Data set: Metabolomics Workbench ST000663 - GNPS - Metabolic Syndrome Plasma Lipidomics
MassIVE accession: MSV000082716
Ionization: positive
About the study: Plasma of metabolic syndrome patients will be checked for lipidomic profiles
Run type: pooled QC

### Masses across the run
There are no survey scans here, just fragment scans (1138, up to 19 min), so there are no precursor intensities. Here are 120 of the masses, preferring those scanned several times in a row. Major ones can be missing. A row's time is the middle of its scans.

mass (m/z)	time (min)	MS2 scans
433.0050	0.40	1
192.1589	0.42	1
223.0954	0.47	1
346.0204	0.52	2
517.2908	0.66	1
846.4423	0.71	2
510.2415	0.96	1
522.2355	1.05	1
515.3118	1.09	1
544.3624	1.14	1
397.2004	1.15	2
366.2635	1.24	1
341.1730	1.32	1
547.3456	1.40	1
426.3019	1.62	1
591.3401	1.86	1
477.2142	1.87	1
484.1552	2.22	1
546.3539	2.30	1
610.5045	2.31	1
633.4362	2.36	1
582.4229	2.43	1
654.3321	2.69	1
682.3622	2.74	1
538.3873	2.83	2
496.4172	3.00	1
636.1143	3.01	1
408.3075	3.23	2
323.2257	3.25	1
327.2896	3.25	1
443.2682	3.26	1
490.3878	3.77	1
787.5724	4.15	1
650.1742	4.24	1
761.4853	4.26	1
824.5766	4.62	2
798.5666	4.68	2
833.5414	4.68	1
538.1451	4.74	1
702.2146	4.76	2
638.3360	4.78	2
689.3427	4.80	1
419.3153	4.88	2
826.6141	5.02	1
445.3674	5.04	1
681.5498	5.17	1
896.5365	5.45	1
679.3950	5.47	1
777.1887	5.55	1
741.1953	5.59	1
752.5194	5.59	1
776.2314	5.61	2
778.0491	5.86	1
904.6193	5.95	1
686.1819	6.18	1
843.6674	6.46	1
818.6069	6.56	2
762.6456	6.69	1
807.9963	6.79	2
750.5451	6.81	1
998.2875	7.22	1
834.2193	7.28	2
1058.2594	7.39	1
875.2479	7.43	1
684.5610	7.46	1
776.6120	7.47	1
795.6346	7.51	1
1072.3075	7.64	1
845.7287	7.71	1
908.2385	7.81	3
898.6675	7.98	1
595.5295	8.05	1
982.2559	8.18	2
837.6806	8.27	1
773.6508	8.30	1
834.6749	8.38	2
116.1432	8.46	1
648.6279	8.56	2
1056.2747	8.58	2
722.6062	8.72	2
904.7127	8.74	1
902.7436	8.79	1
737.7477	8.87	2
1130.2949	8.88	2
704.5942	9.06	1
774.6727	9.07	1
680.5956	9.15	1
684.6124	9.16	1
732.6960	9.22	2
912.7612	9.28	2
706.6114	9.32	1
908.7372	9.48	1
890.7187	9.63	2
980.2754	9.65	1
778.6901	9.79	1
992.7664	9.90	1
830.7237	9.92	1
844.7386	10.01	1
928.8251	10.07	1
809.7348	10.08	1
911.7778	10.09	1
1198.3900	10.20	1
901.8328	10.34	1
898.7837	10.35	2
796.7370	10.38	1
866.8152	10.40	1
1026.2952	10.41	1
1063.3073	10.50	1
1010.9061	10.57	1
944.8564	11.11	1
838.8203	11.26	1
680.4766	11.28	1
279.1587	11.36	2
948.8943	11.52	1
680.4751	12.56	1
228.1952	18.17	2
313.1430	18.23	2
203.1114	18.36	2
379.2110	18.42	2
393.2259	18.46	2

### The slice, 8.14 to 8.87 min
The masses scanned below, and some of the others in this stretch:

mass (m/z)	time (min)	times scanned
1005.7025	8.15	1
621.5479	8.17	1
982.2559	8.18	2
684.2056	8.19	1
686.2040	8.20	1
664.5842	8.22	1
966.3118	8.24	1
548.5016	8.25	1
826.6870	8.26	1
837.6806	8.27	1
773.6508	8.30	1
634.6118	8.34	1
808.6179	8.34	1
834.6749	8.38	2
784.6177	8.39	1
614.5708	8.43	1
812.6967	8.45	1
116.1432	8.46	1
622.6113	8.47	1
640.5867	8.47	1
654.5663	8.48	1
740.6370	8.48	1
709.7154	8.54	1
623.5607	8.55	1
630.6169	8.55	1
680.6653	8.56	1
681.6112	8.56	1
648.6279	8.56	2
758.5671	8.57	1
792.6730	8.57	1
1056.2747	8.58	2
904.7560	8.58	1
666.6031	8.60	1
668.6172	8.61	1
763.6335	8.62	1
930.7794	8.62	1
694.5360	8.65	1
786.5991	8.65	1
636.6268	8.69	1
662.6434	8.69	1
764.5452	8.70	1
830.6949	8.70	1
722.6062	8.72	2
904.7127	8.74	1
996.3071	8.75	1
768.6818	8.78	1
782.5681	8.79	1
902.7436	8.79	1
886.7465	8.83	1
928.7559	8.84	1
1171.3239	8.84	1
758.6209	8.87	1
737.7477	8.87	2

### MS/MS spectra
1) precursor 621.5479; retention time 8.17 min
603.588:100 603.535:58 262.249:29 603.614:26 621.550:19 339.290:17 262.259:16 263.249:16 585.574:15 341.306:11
Tentative composition C39H73O5+. Some main peaks are unassigned, so the spectrum may be mixed.

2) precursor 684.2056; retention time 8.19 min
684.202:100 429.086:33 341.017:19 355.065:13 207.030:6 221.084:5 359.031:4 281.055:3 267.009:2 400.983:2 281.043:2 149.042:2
Reads as siloxane background ion.

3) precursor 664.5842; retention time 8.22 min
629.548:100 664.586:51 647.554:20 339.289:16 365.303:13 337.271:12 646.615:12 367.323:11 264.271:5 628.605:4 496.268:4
Likely formula C41H74O5 ([M+NH4]+, ion C41H78NO5+). Likely class: Glycerolipids. A better scan would help confirm this.
Peaks:
  339.289 C21H39O3+
  365.303 C23H41O3+
  629.548 C41H73O4+ (H2O + NH3 lost)
  664.586 C41H78NO5+ (precursor)

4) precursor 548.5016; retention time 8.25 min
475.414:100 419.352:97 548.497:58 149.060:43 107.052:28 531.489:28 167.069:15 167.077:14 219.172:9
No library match. Tentative formulas, best first: C35H66NO3+ 0.68. The first would be C35H65NO3 as [M+H]+. Assuming C35H66NO3+: fragments: 475.414 C31H55O3+, 419.352 C27H47O3+, 149.060 C9H9O2+.

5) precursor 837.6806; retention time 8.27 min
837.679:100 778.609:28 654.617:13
[M+Na]+ of SM 42:1;O2, C47H95N2O6P.
Peaks:
  778.609 C44H86NNaO6P+ (C3H9N lost)
  837.679 C47H95N2NaO6P+ (precursor)

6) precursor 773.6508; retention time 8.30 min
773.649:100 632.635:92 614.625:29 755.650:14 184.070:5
The ion is C44H90N2O6P+. Likely class: Organic phosphoric acids and derivatives.
Peaks:
  614.625 C42H80NO+
  632.635 C42H82NO2+ (C2H8NO4P lost)
  773.649 C44H90N2O6P+ (precursor)

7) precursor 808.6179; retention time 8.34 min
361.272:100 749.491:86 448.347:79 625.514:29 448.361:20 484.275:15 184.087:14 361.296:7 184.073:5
Tentative composition C47H87NO7P+.
Peaks:
  184.073 C5H15NO4P+
  361.272 C23H37O3+
  625.514 C34H74O7P+ (C13H13N lost)

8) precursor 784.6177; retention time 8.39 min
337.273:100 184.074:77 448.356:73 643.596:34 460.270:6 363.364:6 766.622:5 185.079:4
The ion is C45H87NO7P+. Likely class: Glycerophospholipids.
Peaks:
  337.273 C21H37O3+
  363.364 C25H47O+
  448.356 C24H51NO4P+

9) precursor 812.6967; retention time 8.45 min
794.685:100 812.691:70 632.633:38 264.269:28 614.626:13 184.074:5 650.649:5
Tentative: HexCer 18:1;O2/24:0 (C48H93NO8, [M+H]+). (hexosylceramide).
Peaks:
  264.269 C18H34N+
  614.626 C42H80NO+ (C6H14O7 lost)
  632.633 C42H82NO2+ (C6H12O6 lost)
  794.685 C48H92NO7+ (H2O lost)
  812.691 C48H94NO8+ (precursor)

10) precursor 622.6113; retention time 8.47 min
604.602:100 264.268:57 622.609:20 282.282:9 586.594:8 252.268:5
Likely formula C40H79NO3 ([M+H]+, ion C40H80NO3+). Likely class: Sphingolipids.
Peaks:
  252.268 C17H34N+
  264.268 C18H34N+
  586.594 C40H76NO+ (2 H2O lost)
  604.602 C40H78NO2+ (H2O lost)
  622.609 C40H80NO3+ (precursor)

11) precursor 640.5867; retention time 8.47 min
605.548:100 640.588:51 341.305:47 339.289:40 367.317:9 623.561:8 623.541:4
Fragments are those of a diacylglycerol. Mass fits DG 18:0_18:1, C39H74O5, as [M+NH4]+.
Peaks:
  339.289 C21H39O3+
  341.305 C21H41O3+
  605.548 C39H73O4+ (H2O + NH3 lost)
  623.561 C39H75O5+ (NH3 lost)
  640.588 C39H78NO5+ (precursor)

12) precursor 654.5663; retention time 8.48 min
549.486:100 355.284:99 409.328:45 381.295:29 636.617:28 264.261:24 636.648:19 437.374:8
Likely formula C39H72O6 ([M+NH4]+, ion C39H76NO6+). A better scan would help confirm this.
Peaks:
  355.284 C21H39O4+
  549.486 C35H65O4+ (C4H11NO2 lost)

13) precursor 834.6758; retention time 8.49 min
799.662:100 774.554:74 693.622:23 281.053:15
[M+Na]+ of HexCer 42:1;O2, C48H93NO8. Another ion of the same compound would help confirm this.

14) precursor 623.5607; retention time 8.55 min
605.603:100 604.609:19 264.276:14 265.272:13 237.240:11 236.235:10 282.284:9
Comes out with scan 11, and together they fit one molecule, C39H74O5, as [M+NH4]+ there and [M+H]+ here. So this ion is probably C39H75O5+.

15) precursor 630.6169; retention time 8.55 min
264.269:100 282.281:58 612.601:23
Likely formula C42H81NO3 ([M+H-H2O]+, ion C42H80NO2+). A better scan would help confirm this.
Peaks:
  264.269 C18H34N+

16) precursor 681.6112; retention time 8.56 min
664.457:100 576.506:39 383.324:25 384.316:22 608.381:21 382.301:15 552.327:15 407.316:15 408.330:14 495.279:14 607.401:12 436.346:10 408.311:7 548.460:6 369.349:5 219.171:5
Tentative composition C41H81N2O5+. Another ion of the same compound would help confirm this.

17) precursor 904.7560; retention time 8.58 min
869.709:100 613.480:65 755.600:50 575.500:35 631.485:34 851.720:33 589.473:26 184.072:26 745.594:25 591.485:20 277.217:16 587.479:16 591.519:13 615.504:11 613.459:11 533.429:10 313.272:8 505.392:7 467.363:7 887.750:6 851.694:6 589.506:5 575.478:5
The ion is C55H102NO8+.

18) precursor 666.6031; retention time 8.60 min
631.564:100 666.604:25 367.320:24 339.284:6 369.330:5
Likely formula C41H76O5 ([M+NH4]+, ion C41H80NO5+). Likely class: Glycerolipids.
Peaks:
  367.320 C23H43O3+
  631.564 C41H75O4+ (H2O + NH3 lost)
  666.604 C41H80NO5+ (precursor)

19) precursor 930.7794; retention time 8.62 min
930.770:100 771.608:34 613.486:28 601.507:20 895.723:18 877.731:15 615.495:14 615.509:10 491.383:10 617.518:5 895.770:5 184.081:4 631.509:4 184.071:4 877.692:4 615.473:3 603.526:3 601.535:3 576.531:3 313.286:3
The ion is C57H104NO8+. Likely class: Glycerolipids.
Peaks:
  184.081 C5H14NO6+
  601.507 C38H67NO4+•
  615.495 C39H67O5+
  771.608 C48H83O7+ (C9H21NO lost)
  877.731 C57H97O6+ (2 H2O + NH3 lost)
  930.770 C57H104NO8+ (precursor)

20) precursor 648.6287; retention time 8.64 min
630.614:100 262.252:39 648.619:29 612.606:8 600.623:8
Appears at about the same time as scan 15, and the two masses fit one molecule, C42H81NO3, as [M+H-H2O]+ there and [M+H]+ here. That would make the ion C42H82NO3+.
Peaks:
  262.252 C18H32N+
  612.606 C42H78NO+ (2 H2O lost)
  630.614 C42H80NO2+ (H2O lost)

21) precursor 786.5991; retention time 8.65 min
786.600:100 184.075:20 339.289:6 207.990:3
The ion is C44H85NO8P+. Likely class: Glycerophospholipids.
Peaks:
  184.075 C12H10NO+
  339.289 C21H39O3+
  786.600 C44H85NO8P+ (precursor)

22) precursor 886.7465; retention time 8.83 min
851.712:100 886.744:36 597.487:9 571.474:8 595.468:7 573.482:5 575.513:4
Tentative composition C55H100NO7+.
Peaks:
  571.474 C37H63O4+
  597.487 C39H65O4+
  851.712 C55H95O6+ (H2O + NH3 lost)
  886.744 C55H100NO7+ (precursor)

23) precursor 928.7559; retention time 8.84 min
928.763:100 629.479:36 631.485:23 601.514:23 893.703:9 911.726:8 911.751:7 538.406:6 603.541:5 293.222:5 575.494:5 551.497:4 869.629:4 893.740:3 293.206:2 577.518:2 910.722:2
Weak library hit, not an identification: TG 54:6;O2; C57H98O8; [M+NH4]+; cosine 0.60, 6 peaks. No confident formula.

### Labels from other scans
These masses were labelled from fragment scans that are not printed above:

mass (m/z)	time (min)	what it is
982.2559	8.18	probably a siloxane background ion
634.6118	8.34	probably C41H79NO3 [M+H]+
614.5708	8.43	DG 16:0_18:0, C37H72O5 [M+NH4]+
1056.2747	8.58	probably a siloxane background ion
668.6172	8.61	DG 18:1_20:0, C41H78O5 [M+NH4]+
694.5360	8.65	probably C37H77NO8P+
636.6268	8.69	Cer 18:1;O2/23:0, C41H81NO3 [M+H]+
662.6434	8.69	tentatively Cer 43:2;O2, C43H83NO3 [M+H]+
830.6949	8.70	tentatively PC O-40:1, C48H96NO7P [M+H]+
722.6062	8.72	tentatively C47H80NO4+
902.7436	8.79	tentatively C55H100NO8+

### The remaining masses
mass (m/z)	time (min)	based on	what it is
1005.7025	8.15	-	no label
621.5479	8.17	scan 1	tentatively C39H73O5+ (the spectrum may be mixed)
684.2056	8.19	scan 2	probably a siloxane background ion
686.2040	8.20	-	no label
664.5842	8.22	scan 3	probably C41H74O5 [M+NH4]+
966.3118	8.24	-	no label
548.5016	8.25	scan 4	no label
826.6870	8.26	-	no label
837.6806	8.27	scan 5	SM 42:1;O2, C47H95N2O6P [M+Na]+
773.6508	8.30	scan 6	C44H90N2O6P+
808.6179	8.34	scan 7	tentatively C47H87NO7P+
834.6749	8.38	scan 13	likely HexCer 42:1;O2, C48H93NO8 [M+Na]+
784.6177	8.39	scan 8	C45H87NO7P+
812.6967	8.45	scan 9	tentatively HexCer 18:1;O2/24:0 or an isomer, C48H93NO8 [M+H]+
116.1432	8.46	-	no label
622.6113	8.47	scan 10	probably C40H79NO3 [M+H]+
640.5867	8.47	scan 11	DG 18:0_18:1, C39H74O5 [M+NH4]+
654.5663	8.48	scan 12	probably C39H72O6 [M+NH4]+
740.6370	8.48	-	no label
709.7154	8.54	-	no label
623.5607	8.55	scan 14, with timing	probably [M+H]+ of the molecule that gives 640.5867 (DG 18:0_18:1)
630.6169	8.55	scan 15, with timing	probably [M+H-H2O]+ of the molecule that gives 648.6279 (C42H81NO3)
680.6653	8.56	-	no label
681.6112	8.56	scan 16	tentatively C41H81N2O5+
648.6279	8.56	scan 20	probably C42H81NO3 [M+H]+
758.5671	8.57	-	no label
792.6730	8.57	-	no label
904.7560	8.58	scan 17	probably C55H102NO8+
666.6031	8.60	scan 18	probably C41H76O5 [M+NH4]+
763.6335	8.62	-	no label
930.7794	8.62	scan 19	C57H104NO8+
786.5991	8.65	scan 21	C44H85NO8P+
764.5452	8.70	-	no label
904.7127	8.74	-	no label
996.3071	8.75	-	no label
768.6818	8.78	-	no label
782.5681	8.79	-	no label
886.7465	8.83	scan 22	tentatively C55H100NO7+
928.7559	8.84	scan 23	no label
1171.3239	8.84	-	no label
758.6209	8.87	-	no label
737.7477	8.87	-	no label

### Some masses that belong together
- At 8.47 min, 2 masses probably come from one molecule, DG 18:0_18:1 (C39H74O5): 640.5867 [M+NH4]+ and 623.5607 [M+H]+.
- At 8.56 min, 2 masses probably come from one molecule, C42H81NO3: 648.6279 [M+H]+ and 630.6169 [M+H-H2O]+.